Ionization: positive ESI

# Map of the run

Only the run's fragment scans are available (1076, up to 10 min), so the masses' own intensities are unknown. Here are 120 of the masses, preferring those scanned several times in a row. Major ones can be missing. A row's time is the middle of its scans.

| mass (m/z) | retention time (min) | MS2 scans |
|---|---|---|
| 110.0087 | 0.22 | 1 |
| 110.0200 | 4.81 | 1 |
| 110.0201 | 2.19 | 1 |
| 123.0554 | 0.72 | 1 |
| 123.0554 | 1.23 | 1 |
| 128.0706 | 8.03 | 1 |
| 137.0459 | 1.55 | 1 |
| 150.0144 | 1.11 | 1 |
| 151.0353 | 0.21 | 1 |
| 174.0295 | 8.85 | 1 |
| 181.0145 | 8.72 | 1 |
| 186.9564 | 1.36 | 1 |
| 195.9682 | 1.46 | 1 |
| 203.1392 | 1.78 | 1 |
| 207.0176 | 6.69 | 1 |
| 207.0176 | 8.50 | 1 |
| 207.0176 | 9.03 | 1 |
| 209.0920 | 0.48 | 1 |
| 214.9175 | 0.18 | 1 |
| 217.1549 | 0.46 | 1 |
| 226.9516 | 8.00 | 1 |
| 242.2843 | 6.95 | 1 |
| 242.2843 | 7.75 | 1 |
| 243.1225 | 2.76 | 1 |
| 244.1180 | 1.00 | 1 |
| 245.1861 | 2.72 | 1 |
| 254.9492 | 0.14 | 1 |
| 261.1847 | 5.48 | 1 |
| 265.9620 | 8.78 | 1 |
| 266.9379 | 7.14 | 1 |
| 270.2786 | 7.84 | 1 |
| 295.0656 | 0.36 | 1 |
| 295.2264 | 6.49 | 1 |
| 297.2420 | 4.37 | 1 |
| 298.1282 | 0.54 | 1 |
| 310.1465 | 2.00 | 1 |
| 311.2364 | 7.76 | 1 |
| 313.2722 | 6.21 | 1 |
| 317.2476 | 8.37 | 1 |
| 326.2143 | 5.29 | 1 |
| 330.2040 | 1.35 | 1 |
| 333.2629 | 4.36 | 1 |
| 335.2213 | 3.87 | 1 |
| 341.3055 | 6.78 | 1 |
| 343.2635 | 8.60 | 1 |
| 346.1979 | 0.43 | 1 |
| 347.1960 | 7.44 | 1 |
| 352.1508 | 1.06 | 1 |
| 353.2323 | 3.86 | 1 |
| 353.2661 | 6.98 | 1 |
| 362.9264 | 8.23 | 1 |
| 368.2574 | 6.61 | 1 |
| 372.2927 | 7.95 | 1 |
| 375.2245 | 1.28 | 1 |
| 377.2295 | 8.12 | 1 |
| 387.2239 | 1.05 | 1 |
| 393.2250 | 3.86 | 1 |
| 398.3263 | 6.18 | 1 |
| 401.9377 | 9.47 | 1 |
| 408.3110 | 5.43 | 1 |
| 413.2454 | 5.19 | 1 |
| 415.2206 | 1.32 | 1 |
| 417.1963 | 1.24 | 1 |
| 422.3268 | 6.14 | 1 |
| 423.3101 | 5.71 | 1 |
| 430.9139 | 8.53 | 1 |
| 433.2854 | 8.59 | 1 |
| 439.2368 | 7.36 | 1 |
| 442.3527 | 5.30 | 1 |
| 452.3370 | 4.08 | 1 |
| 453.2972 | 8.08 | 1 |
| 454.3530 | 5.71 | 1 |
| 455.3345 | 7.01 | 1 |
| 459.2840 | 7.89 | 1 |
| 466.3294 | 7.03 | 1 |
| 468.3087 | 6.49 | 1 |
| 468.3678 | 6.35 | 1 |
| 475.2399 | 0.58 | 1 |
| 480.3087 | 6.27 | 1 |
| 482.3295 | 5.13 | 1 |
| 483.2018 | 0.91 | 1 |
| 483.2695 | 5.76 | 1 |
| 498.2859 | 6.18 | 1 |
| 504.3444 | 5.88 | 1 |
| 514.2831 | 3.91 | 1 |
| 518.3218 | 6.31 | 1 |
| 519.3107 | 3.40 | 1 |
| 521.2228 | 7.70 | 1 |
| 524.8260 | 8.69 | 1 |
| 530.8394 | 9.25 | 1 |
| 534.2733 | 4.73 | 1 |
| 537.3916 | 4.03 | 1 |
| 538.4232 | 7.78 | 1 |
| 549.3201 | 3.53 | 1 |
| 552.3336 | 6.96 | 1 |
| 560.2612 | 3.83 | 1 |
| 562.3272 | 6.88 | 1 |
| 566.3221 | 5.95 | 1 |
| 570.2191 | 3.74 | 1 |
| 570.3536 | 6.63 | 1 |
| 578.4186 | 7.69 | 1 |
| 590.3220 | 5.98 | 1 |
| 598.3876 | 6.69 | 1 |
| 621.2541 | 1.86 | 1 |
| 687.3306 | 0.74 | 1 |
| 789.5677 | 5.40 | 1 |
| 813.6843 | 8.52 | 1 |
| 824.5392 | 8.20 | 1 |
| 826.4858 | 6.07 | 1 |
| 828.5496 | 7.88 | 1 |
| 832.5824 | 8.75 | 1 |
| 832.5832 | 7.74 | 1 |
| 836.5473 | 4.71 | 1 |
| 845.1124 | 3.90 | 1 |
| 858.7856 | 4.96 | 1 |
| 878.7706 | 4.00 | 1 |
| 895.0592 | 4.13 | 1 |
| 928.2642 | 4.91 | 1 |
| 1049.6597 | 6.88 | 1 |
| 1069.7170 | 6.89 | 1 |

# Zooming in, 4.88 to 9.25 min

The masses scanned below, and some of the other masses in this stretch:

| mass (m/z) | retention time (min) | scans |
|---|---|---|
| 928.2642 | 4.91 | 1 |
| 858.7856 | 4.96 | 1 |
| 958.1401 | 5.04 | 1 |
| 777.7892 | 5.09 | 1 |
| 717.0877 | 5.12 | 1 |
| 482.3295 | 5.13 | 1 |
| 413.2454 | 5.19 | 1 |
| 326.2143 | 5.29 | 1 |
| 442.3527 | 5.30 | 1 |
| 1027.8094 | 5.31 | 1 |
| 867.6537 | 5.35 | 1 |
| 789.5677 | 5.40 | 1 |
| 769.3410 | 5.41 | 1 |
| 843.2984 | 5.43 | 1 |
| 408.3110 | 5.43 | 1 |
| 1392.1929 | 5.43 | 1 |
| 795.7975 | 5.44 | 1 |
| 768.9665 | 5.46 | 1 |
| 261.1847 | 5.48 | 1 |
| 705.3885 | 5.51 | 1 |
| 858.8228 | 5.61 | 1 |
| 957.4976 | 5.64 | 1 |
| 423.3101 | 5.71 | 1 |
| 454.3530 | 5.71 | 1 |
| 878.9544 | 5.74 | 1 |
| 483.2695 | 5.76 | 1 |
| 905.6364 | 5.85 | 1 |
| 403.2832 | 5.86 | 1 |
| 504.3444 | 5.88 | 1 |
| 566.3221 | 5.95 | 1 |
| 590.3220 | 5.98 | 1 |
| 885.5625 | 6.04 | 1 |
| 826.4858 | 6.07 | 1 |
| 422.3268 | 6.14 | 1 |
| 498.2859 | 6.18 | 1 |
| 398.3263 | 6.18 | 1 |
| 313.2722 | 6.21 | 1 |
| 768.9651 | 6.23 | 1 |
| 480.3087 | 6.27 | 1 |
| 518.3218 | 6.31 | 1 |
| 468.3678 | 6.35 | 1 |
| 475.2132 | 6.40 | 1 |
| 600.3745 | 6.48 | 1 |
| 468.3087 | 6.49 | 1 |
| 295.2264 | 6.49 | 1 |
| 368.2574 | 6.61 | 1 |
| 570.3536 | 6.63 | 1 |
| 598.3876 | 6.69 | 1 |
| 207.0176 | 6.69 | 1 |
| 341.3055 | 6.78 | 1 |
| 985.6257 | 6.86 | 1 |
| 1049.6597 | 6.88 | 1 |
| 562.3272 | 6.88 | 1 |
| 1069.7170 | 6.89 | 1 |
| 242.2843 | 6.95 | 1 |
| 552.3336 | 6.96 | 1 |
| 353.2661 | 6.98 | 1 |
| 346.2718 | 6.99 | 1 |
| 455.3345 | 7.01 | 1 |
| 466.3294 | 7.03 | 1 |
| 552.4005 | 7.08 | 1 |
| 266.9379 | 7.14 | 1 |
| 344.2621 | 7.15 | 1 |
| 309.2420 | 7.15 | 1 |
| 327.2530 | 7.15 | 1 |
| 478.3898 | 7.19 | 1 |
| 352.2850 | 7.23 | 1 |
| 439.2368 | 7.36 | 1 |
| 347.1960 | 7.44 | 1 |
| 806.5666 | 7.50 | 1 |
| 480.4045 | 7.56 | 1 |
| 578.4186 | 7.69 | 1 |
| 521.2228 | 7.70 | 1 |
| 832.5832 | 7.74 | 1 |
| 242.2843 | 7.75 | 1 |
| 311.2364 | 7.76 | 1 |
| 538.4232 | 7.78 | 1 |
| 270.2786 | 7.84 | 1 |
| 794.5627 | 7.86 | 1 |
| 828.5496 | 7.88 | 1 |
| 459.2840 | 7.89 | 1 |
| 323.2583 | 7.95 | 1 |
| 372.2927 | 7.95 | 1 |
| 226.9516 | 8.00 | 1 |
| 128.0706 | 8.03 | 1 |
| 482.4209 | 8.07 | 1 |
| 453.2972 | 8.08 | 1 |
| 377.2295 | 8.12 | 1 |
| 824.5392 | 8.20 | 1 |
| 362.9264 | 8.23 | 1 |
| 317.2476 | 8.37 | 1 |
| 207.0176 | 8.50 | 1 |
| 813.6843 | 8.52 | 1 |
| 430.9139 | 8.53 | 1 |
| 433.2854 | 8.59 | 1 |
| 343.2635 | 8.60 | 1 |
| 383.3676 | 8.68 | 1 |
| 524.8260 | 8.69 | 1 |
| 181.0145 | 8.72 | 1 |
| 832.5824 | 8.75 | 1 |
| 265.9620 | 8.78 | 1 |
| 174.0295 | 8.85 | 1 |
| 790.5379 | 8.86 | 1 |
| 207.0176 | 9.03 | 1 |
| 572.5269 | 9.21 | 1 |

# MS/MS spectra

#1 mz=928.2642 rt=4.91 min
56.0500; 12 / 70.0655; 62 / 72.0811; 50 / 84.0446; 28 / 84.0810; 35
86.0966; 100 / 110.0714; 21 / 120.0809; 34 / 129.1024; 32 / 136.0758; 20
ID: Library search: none. No confident formula. Fragments with one fitting formula: 136.0758 C8H10NO+, 129.1024 C6H13N2O+, 120.0809 C8H10N+, 110.0714 C5H8N3+, 86.0966 C5H12N+, 84.0810 C5H10N+, 84.0446 C4H6NO+, 72.0811 C4H10N+, 70.0655 C4H8N+, 56.0500 C3H6N+. Possible markers: 136.0758 (tyrosine immonium), 120.0809 (phenylalanine immonium), 110.0714 (histidine immonium).

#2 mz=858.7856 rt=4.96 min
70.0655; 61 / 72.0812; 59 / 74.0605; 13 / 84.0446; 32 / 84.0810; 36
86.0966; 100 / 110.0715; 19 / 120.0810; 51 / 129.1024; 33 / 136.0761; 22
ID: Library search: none. No confident formula. Fragments with one fitting formula: 136.0761 C8H10NO+, 129.1024 C6H13N2O+, 120.0810 C8H10N+, 110.0715 C5H8N3+, 86.0966 C5H12N+, 84.0810 C5H10N+, 84.0446 C4H6NO+, 74.0605 C3H8NO+, 72.0812 C4H10N+, 70.0655 C4H8N+. Possible markers: 136.0761 (tyrosine immonium), 120.0810 (phenylalanine immonium), 110.0715 (histidine immonium).

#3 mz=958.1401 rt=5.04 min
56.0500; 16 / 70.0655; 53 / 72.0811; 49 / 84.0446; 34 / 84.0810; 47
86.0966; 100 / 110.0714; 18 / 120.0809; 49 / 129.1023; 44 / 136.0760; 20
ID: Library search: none. No confident formula. Fragments with one fitting formula: 136.0760 C8H10NO+, 129.1023 C6H13N2O+, 120.0809 C8H10N+, 110.0714 C5H8N3+, 86.0966 C5H12N+, 84.0810 C5H10N+, 84.0446 C4H6NO+, 72.0811 C4H10N+, 70.0655 C4H8N+, 56.0500 C3H6N+. Possible markers: 136.0760 (tyrosine immonium), 120.0809 (phenylalanine immonium), 110.0714 (histidine immonium).

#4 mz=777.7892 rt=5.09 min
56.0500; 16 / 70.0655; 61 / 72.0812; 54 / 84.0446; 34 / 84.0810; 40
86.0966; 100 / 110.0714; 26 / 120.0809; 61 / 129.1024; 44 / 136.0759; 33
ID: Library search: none. No confident formula. Fragments with one fitting formula: 136.0759 C8H10NO+, 129.1024 C6H13N2O+, 120.0809 C8H10N+, 110.0714 C5H8N3+, 86.0966 C5H12N+, 84.0810 C5H10N+, 84.0446 C4H6NO+, 72.0812 C4H10N+, 70.0655 C4H8N+, 56.0500 C3H6N+. Possible markers: 136.0759 (tyrosine immonium), 120.0809 (phenylalanine immonium), 110.0714 (histidine immonium).

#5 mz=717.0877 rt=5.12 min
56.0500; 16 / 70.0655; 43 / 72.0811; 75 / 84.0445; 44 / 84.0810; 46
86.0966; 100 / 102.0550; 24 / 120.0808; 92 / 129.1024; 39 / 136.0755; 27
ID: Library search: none. No confident formula. Fragments with one fitting formula: 129.1024 C6H13N2O+, 120.0808 C8H10N+, 102.0550 C4H8NO2+, 86.0966 C5H12N+, 84.0810 C5H10N+, 84.0445 C4H6NO+, 72.0811 C4H10N+, 70.0655 C4H8N+, 56.0500 C3H6N+. Possible markers: 120.0808 (phenylalanine immonium), 86.0966 (leucine or isoleucine immonium), 84.0810 (lysine or pipecolate immonium).

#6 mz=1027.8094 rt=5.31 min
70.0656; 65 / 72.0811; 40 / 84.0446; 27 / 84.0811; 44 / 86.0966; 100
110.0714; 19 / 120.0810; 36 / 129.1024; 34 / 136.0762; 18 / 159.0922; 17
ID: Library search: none. No confident formula. Fragments with one fitting formula: 159.0922 C10H11N2+, 136.0762 C8H10NO+, 129.1024 C6H13N2O+, 120.0810 C8H10N+, 110.0714 C5H8N3+, 86.0966 C5H12N+, 84.0811 C5H10N+, 84.0446 C4H6NO+, 72.0811 C4H10N+, 70.0656 C4H8N+. Possible markers: 159.0922 (tryptophan immonium), 136.0762 (tyrosine immonium), 120.0810 (phenylalanine immonium).

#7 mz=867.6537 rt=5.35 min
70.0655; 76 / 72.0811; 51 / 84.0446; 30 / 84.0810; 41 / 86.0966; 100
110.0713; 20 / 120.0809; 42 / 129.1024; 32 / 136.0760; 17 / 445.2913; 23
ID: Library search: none. No confident formula. Fragments with one fitting formula: 136.0760 C8H10NO+, 129.1024 C6H13N2O+, 120.0809 C8H10N+, 110.0713 C5H8N3+, 86.0966 C5H12N+, 84.0810 C5H10N+, 84.0446 C4H6NO+, 72.0811 C4H10N+, 70.0655 C4H8N+. Possible markers: 136.0760 (tyrosine immonium), 120.0809 (phenylalanine immonium), 110.0713 (histidine immonium).

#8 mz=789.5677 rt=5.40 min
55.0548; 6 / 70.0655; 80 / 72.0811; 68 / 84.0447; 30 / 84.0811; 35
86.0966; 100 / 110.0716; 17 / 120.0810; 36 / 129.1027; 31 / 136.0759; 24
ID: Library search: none. No confident formula. Fragments with one fitting formula: 136.0759 C8H10NO+, 129.1027 C6H13N2O+, 120.0810 C8H10N+, 86.0966 C5H12N+, 84.0811 C5H10N+, 84.0447 C4H6NO+, 72.0811 C4H10N+, 70.0655 C4H8N+, 55.0548 C4H7+. Possible markers: 136.0759 (tyrosine immonium), 120.0810 (phenylalanine immonium), 84.0811 (lysine or pipecolate immonium).

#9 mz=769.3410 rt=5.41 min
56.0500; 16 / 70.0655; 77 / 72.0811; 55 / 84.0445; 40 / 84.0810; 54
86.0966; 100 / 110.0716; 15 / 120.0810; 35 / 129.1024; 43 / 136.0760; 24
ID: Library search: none. No confident formula. Fragments with one fitting formula: 136.0760 C8H10NO+, 129.1024 C6H13N2O+, 120.0810 C8H10N+, 86.0966 C5H12N+, 84.0810 C5H10N+, 84.0445 C4H6NO+, 72.0811 C4H10N+, 70.0655 C4H8N+, 56.0500 C3H6N+. Possible markers: 136.0760 (tyrosine immonium), 120.0810 (phenylalanine immonium), 86.0966 (leucine or isoleucine immonium).

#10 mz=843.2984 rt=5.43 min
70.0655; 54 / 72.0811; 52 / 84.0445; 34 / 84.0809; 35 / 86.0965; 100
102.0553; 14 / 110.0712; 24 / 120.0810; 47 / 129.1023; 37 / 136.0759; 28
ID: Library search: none. No confident formula. Fragments with one fitting formula: 136.0759 C8H10NO+, 129.1023 C6H13N2O+, 120.0810 C8H10N+, 110.0712 C5H8N3+, 102.0553 C4H8NO2+, 86.0965 C5H12N+, 84.0809 C5H10N+, 84.0445 C4H6NO+, 72.0811 C4H10N+, 70.0655 C4H8N+. Possible markers: 136.0759 (tyrosine immonium), 120.0810 (phenylalanine immonium), 110.0712 (histidine immonium).

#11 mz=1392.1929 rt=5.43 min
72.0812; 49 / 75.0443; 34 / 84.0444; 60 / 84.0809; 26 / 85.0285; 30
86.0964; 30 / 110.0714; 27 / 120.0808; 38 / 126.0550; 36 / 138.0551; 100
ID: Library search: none. No confident formula. Fragments with one fitting formula: 138.0551 C7H8NO2+, 120.0808 C8H10N+, 110.0714 C5H8N3+, 86.0964 C5H12N+, 85.0285 C4H5O2+, 84.0809 C5H10N+, 84.0444 C4H6NO+, 75.0443 C3H7O2+, 72.0812 C4H10N+. Possible markers: 120.0808 (phenylalanine immonium), 110.0714 (histidine immonium), 86.0964 (leucine or isoleucine immonium).

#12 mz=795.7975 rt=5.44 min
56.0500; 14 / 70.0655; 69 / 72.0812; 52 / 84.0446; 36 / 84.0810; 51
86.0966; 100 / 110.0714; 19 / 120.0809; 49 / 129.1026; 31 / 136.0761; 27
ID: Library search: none. No confident formula. Fragments with one fitting formula: 136.0761 C8H10NO+, 129.1026 C6H13N2O+, 120.0809 C8H10N+, 110.0714 C5H8N3+, 86.0966 C5H12N+, 84.0810 C5H10N+, 84.0446 C4H6NO+, 72.0812 C4H10N+, 70.0655 C4H8N+, 56.0500 C3H6N+. Possible markers: 136.0761 (tyrosine immonium), 120.0809 (phenylalanine immonium), 110.0714 (histidine immonium).

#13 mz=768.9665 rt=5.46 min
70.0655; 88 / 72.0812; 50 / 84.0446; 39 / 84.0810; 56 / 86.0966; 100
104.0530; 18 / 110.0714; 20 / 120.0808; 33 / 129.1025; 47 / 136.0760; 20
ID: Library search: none. No confident formula. Fragments with one fitting formula: 136.0760 C8H10NO+, 129.1025 C6H13N2O+, 120.0808 C8H10N+, 110.0714 C5H8N3+, 86.0966 C5H12N+, 84.0810 C5H10N+, 84.0446 C4H6NO+, 72.0812 C4H10N+, 70.0655 C4H8N+. Possible markers: 136.0760 (tyrosine immonium), 120.0808 (phenylalanine immonium), 110.0714 (histidine immonium).

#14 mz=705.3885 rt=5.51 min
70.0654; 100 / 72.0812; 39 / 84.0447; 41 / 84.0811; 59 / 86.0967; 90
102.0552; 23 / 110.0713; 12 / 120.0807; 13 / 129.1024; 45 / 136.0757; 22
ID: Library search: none. No confident formula. Fragments with one fitting formula: 129.1024 C6H13N2O+, 120.0807 C8H10N+, 110.0713 C5H8N3+, 102.0552 C4H8NO2+, 86.0967 C5H12N+, 84.0811 C5H10N+, 84.0447 C4H6NO+, 72.0812 C4H10N+, 70.0654 C4H8N+. Possible markers: 86.0967 (leucine or isoleucine immonium), 84.0811 (lysine or pipecolate immonium), 84.0447 (glutamate or glutamine fragment).

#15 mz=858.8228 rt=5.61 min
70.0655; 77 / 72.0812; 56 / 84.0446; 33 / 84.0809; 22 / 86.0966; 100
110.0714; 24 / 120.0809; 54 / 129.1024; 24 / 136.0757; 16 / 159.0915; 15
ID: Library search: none. No confident formula. Fragments with one fitting formula: 159.0915 C10H11N2+, 136.0757 C8H10NO+, 129.1024 C6H13N2O+, 120.0809 C8H10N+, 110.0714 C5H8N3+, 86.0966 C5H12N+, 84.0809 C5H10N+, 84.0446 C4H6NO+, 72.0812 C4H10N+, 70.0655 C4H8N+. Possible markers: 159.0915 (tryptophan immonium), 136.0757 (tyrosine immonium), 120.0809 (phenylalanine immonium).

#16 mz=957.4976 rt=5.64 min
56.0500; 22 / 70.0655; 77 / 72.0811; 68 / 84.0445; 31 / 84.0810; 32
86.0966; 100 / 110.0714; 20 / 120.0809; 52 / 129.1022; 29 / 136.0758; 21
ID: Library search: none. No confident formula. Fragments with one fitting formula: 136.0758 C8H10NO+, 120.0809 C8H10N+, 110.0714 C5H8N3+, 86.0966 C5H12N+, 84.0810 C5H10N+, 84.0445 C4H6NO+, 72.0811 C4H10N+, 70.0655 C4H8N+, 56.0500 C3H6N+. Possible markers: 136.0758 (tyrosine immonium), 120.0809 (phenylalanine immonium), 110.0714 (histidine immonium).

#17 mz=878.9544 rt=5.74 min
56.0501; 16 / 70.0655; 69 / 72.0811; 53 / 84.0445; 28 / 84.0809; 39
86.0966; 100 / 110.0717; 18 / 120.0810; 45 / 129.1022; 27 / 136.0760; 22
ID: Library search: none. No confident formula. Fragments with one fitting formula: 136.0760 C8H10NO+, 120.0810 C8H10N+, 86.0966 C5H12N+, 84.0809 C5H10N+, 84.0445 C4H6NO+, 72.0811 C4H10N+, 70.0655 C4H8N+, 56.0501 C3H6N+. Possible markers: 136.0760 (tyrosine immonium), 120.0810 (phenylalanine immonium), 86.0966 (leucine or isoleucine immonium).

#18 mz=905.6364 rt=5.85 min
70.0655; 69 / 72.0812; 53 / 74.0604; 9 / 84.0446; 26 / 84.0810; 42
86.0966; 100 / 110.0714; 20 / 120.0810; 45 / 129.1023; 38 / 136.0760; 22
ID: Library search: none. No confident formula. Fragments with one fitting formula: 136.0760 C8H10NO+, 129.1023 C6H13N2O+, 120.0810 C8H10N+, 110.0714 C5H8N3+, 86.0966 C5H12N+, 84.0810 C5H10N+, 84.0446 C4H6NO+, 74.0604 C3H8NO+, 72.0812 C4H10N+, 70.0655 C4H8N+. Possible markers: 136.0760 (tyrosine immonium), 120.0810 (phenylalanine immonium), 110.0714 (histidine immonium).

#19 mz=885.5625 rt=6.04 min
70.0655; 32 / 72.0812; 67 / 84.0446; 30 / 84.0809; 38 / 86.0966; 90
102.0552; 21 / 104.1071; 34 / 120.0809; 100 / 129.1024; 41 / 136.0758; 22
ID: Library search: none. No confident formula. Fragments with one fitting formula: 136.0758 C8H10NO+, 129.1024 C6H13N2O+, 120.0809 C8H10N+, 104.1071 C5H14NO+, 102.0552 C4H8NO2+, 86.0966 C5H12N+, 84.0809 C5H10N+, 84.0446 C4H6NO+, 72.0812 C4H10N+, 70.0655 C4H8N+. Possible markers: 136.0758 (tyrosine immonium), 120.0809 (phenylalanine immonium), 104.1071 (choline).

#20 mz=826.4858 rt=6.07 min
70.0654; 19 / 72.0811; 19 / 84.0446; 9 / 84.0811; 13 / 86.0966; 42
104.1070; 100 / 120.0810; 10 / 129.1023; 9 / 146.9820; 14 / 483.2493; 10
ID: Best ion formula, uncertain: C46H64N7O7+. (p = 0.54).
Assigned peaks:
  129.1023 = C6H13N2O+
  120.0810 = C8H10N+
  104.1070 = C5H14NO+
  86.0966 = C5H12N+
  84.0811 = C5H10N+
  84.0446 = C4H6NO+
  72.0811 = C4H10N+
  70.0654 = C4H8N+

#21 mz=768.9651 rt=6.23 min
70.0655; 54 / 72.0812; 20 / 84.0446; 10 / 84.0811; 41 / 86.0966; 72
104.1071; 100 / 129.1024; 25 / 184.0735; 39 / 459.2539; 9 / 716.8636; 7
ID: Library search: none. No confident formula. Fragments with one fitting formula: 129.1024 C6H13N2O+, 104.1071 C5H14NO+, 86.0966 C5H12N+, 84.0811 C5H10N+, 84.0446 C4H6NO+, 72.0812 C4H10N+, 70.0655 C4H8N+. Possible markers: 104.1071 (choline), 84.0811 (lysine or pipecolate immonium), 70.0655 (proline immonium).

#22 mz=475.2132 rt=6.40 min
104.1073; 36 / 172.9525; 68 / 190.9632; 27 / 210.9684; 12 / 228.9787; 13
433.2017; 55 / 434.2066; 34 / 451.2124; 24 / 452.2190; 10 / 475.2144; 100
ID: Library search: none. No confident formula. Precursor loses C2H2O to 433.2017. Fragments with one fitting formula: 104.1073 C5H14NO+. Possible markers: 104.1073 (choline).

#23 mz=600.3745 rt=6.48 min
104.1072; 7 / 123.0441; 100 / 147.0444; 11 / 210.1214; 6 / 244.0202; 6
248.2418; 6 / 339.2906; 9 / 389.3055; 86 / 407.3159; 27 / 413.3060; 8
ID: Best ion formula, uncertain: C31H54NO10+. (p = 0.64).
Assigned peaks:
  407.3159 = C25H43O4+
  389.3055 = C25H41O3+
  339.2906 = C21H39O3+
  147.0444 = C9H7O2+
  123.0441 = C7H7O2+
Possible structures for C31H50O10 [M+NH4]+ (probability):
  O=C(O)CCCCCCCCCCCCCCCCCCc1cc(O)cc(OC2OC(C(=O)O)C(O)C(O)C2O)c1 (in silico), p=0.11
  none of these, p=0.89

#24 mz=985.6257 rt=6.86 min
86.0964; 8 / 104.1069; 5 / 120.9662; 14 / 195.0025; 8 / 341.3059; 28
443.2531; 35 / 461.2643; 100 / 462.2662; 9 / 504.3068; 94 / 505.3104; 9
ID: The ion is C46H96N2NaO14P2+. (p = 0.97). Likely class: Glycerophospholipids.
Assigned peaks:
  195.0025 = C3H9NaO6P+
  104.1069 = C5H14NO+
  86.0964 = C5H12N+

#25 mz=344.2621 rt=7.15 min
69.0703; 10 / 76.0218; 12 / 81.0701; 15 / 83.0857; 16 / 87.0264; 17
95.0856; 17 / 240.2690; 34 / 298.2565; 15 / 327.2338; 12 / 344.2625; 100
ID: Likely formula C19H37NO2S ([M+H]+, ion C19H38NO2S+). (p = 0.96). Likely class: Carboxylic acids and derivatives.
Assigned peaks:
  344.2625 = C19H38NO2S+ precursor
  298.2565 = C18H36NS+ loss of CH2O2
  240.2690 = C16H34N+
  95.0856 = C7H11+
  87.0264 = C4H7S+
  83.0857 = C6H11+
  81.0701 = C6H9+
  76.0218 = C2H6NS+
  69.0703 = C5H9+
Possible structures for C19H37NO2S [M+H]+ (probability):
  CCCCCCCCCCCCCCCC1NC(C(=O)O)CS1 (in silico), p=0.21
  none of these, p=0.79

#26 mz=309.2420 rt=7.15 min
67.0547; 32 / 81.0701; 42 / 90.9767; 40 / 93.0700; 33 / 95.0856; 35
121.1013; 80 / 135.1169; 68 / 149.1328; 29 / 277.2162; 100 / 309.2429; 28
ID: The ion is C19H33O3+. (p = 1.00). Likely class: Fatty Acyls.
Assigned peaks:
  309.2429 = C19H33O3+ precursor
  277.2162 = C18H29O2+ loss of CH4O
  149.1328 = C11H17+
  135.1169 = C10H15+
  121.1013 = C9H13+
  95.0856 = C7H11+
  93.0700 = C7H9+
  81.0701 = C6H9+
  67.0547 = C5H7+

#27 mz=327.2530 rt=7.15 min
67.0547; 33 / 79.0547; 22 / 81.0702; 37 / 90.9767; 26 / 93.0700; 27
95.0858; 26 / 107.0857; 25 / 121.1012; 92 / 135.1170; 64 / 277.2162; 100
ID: The ion is C19H35O4+. (p = 1.00).
Assigned peaks:
  277.2162 = C18H29O2+
  135.1170 = C10H15+
  121.1012 = C9H13+
  107.0857 = C8H11+
  95.0858 = C7H11+
  93.0700 = C7H9+
  81.0702 = C6H9+
  79.0547 = C6H7+
  67.0547 = C5H7+

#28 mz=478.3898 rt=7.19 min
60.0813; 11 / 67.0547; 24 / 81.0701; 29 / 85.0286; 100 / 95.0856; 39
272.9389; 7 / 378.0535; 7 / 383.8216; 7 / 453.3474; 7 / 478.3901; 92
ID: The ion is C29H52NO4+. (p = 1.00). Likely class: Fatty Acyls.
Assigned peaks:
  478.3901 = C29H52NO4+ precursor
  95.0856 = C7H11+
  85.0286 = C4H5O2+
  81.0701 = C6H9+
  67.0547 = C5H7+
  60.0813 = C3H10N+

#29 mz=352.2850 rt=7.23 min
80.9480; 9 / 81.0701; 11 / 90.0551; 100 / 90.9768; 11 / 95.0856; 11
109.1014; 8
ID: Level 3: C21H37NO3 | [M+H]+ | FA 18:2 amide of alanine or isomer. The chain is known only by its carbons and double bonds. Class: N-acyl amide.
Assigned peaks:
  109.1014 = C8H13+
  95.0856 = C7H11+
  90.0551 = C3H8NO2+
  81.0701 = C6H9+

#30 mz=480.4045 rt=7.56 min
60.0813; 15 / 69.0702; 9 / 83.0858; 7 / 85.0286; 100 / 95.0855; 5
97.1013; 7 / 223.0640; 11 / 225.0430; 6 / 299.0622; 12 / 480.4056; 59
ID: The ion is C29H54NO4+. (p = 1.00). Likely class: Fatty Acyls.
Assigned peaks:
  480.4056 = C29H54NO4+ precursor
  97.1013 = C7H13+
  95.0855 = C7H11+
  85.0286 = C4H5O2+
  83.0858 = C6H11+
  69.0702 = C5H9+
  60.0813 = C3H10N+

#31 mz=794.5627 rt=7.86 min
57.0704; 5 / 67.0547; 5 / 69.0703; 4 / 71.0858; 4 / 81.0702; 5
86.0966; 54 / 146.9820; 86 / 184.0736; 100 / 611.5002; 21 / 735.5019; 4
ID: Ion C43H82NNaO8P+; neutral C43H82NO8P, RDBE 4; structure open.
Assigned peaks:
  146.9820 = C2H5NaO4P+
  86.0966 = C5H12N+
  81.0702 = C6H9+
  71.0858 = C5H11+
  69.0703 = C5H9+
  67.0547 = C5H7+
  57.0704 = C4H9+

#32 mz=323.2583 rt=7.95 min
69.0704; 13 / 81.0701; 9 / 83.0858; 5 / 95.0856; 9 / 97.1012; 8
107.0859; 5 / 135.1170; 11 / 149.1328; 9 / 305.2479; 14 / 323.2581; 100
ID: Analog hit: FA 18:1 | [M+H-H2O]+ | delta +58.0055 | +C2H2O2. Ion formula C20H35O3+. The formula is firmer than the structure.
Assigned peaks:
  323.2581 = C20H35O3+ precursor
  305.2479 = C20H33O2+ loss of H2O
  149.1328 = C11H17+
  135.1170 = C10H15+
  107.0859 = C8H11+
  97.1012 = C7H13+
  95.0856 = C7H11+
  83.0858 = C6H11+
  81.0701 = C6H9+
  69.0704 = C5H9+

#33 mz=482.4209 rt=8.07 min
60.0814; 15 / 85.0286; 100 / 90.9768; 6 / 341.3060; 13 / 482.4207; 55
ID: The ion is C29H56NO4+. (p = 0.97). Likely class: Fatty Acyls.
Assigned peaks:
  482.4207 = C29H56NO4+ precursor
  341.3060 = C21H41O3+
  85.0286 = C4H5O2+
  60.0814 = C3H10N+

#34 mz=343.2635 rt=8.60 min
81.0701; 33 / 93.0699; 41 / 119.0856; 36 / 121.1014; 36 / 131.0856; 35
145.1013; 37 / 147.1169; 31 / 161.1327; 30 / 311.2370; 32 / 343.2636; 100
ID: The ion is C23H35O2+. (p = 0.99).
Assigned peaks:
  343.2636 = C23H35O2+ precursor
  311.2370 = C22H31O+ loss of CH4O
  161.1327 = C12H17+
  147.1169 = C11H15+
  145.1013 = C11H13+
  131.0856 = C10H11+
  121.1014 = C9H13+
  119.0856 = C9H11+
  93.0699 = C7H9+
  81.0701 = C6H9+

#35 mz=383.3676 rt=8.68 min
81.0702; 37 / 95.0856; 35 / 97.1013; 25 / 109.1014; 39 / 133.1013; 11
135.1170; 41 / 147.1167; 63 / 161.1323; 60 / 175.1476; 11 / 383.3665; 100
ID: The ion is C28H47+. (p = 1.00). Likely class: Steroids and steroid derivatives.
Assigned peaks:
  383.3665 = C28H47+ precursor
  175.1476 = C13H19+
  161.1323 = C12H17+
  147.1167 = C11H15+
  135.1170 = C10H15+
  133.1013 = C10H13+
  109.1014 = C8H13+
  97.1013 = C7H13+
  95.0856 = C7H11+
  81.0702 = C6H9+
Possible structures (probability):
  Campesterol, CC(C)C(C)CCC(C)C1CCC2C3CC=C4CC(O)CCC4(C)C3CCC12C as [M+H-H2O]+, p=0.26
  6alpha-hydroxycampestanol, CC(C)C(C)CCC(C)C1CCC2C3CC(O)C4CC(O)CCC4(C)C3CCC12C as [M+H-2H2O]+, p=0.04
  none of these, p=0.70

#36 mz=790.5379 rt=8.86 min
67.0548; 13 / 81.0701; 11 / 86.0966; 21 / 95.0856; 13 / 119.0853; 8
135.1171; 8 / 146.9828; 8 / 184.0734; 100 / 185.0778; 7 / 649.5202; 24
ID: The ion is C45H77NO8P+. (p = 1.00). Likely class: Glycerophospholipids.
Assigned peaks:
  649.5202 = C43H69O4+
  184.0734 = C5H15NO4P+
  135.1171 = C10H15+
  119.0853 = C9H11+
  95.0856 = C7H11+
  86.0966 = C5H12N+
  81.0701 = C6H9+
  67.0548 = C5H7+

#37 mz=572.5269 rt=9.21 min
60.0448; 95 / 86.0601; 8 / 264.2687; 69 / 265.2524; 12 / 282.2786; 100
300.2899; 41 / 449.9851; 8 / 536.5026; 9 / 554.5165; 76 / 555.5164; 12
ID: Likely formula C34H69NO5 ([M+H]+, ion C34H70NO5+). (p = 0.97). Likely class: Sphingolipids.
Assigned peaks:
  554.5165 = C34H68NO4+ loss of H2O
  536.5026 = C34H66NO3+ loss of 2 H2O
  300.2899 = C18H38NO2+
  282.2786 = C18H36NO+
  265.2524 = C18H33O+
  264.2687 = C18H34N+
  86.0601 = C4H8NO+
  60.0448 = C2H6NO+

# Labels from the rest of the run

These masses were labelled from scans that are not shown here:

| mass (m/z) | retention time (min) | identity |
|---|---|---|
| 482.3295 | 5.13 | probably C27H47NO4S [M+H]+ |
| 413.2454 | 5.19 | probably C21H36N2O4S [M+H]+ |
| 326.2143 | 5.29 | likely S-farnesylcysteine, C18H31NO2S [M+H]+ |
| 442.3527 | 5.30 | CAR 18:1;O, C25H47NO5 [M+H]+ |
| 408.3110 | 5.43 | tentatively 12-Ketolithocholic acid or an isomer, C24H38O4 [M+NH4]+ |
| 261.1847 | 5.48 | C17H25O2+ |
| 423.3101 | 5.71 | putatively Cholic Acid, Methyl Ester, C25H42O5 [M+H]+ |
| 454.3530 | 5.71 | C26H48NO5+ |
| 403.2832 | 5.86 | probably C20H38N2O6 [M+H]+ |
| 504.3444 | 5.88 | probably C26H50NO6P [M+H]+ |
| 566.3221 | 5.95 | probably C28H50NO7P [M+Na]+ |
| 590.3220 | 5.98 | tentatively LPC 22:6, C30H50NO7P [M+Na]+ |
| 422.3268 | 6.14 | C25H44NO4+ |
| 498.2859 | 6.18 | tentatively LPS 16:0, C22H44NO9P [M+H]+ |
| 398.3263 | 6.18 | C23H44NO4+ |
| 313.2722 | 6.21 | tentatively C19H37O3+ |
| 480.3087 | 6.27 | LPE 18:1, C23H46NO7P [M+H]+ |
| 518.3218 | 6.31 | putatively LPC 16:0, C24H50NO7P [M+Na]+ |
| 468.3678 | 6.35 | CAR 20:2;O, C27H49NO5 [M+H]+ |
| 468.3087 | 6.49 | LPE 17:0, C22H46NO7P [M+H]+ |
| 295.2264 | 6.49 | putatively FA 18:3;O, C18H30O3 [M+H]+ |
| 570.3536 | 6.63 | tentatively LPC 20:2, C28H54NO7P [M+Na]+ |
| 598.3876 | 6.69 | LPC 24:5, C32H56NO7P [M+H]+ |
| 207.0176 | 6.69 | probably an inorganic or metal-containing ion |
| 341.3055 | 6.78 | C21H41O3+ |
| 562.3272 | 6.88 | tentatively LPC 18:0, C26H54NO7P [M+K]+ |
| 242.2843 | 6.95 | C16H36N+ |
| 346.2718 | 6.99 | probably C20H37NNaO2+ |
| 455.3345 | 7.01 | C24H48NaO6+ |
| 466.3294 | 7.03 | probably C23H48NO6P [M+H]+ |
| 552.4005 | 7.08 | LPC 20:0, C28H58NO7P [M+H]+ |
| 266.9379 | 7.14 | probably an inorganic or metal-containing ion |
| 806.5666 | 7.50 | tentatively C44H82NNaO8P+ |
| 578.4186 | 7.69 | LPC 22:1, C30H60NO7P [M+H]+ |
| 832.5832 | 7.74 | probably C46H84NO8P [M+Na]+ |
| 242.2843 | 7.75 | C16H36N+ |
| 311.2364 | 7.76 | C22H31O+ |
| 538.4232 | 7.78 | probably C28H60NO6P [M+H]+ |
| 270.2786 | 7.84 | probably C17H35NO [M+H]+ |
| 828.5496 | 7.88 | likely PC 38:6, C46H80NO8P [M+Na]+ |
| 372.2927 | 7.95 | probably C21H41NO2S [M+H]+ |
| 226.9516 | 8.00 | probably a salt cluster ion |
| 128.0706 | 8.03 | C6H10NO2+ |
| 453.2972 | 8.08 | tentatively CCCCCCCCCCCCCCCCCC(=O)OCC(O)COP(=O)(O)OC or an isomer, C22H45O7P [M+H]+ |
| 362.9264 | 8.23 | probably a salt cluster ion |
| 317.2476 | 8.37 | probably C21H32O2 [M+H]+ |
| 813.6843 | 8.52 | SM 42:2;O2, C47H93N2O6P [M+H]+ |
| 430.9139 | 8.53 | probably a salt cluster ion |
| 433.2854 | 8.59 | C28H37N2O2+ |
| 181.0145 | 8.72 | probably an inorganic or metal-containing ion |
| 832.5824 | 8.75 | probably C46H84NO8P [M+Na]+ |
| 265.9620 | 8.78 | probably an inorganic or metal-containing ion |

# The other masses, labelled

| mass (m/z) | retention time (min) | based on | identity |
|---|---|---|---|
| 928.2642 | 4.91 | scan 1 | unknown |
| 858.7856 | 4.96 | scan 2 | unknown |
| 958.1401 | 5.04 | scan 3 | unknown |
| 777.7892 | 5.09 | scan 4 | unknown |
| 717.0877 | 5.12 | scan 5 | unknown |
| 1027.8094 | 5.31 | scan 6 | unknown |
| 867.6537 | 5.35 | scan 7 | unknown |
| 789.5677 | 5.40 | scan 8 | unknown |
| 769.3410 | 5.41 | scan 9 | unknown |
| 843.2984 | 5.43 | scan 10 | unknown |
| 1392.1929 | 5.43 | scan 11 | unknown |
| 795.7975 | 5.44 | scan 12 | unknown |
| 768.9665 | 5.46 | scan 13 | unknown |
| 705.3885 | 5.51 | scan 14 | unknown |
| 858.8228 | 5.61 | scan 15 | unknown |
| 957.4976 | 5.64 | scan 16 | unknown |
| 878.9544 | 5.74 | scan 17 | unknown |
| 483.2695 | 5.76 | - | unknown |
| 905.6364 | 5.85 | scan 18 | unknown |
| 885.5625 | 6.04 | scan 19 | unknown |
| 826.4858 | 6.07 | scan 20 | tentatively C46H64N7O7+ |
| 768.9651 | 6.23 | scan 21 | unknown |
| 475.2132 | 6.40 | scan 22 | unknown |
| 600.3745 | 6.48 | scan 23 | tentatively C31H54NO10+ |
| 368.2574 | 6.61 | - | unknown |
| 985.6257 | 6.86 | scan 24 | C46H96N2NaO14P2+ |
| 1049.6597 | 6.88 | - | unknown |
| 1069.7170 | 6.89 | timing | probably [2M+Na]+ of the molecule that gives 562.3272 (tentatively LPC 18:0) |
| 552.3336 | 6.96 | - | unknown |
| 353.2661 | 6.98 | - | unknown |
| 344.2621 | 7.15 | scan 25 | probably C19H37NO2S [M+H]+ |
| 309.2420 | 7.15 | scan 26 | C19H33O3+ |
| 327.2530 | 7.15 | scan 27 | C19H35O4+ |
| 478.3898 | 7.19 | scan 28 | C29H52NO4+ |
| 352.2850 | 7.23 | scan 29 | tentatively FA 18:2 amide of alanine or an isomer, C21H37NO3 [M+H]+ |
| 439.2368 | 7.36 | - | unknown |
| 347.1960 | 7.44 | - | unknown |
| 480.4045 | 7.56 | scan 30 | C29H54NO4+ |
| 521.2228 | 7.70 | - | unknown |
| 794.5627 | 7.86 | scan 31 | C43H82NNaO8P+ |
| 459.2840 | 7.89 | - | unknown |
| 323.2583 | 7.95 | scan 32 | C20H35O3+ |
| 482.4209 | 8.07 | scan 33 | C29H56NO4+ |
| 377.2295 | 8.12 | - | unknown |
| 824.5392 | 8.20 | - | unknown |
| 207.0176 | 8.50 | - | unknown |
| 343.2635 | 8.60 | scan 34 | C23H35O2+ |
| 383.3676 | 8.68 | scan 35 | C28H47+ |
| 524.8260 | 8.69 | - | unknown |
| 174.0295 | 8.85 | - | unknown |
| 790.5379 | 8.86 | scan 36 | C45H77NO8P+ |
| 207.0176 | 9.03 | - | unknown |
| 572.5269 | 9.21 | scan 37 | probably C34H69NO5 [M+H]+ |

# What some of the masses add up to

- At 6.88 min, 2 masses probably come from one molecule, tentatively LPC 18:0 (C26H54NO7P): 562.3272 [M+K]+ and 1069.7170 [2M+Na]+.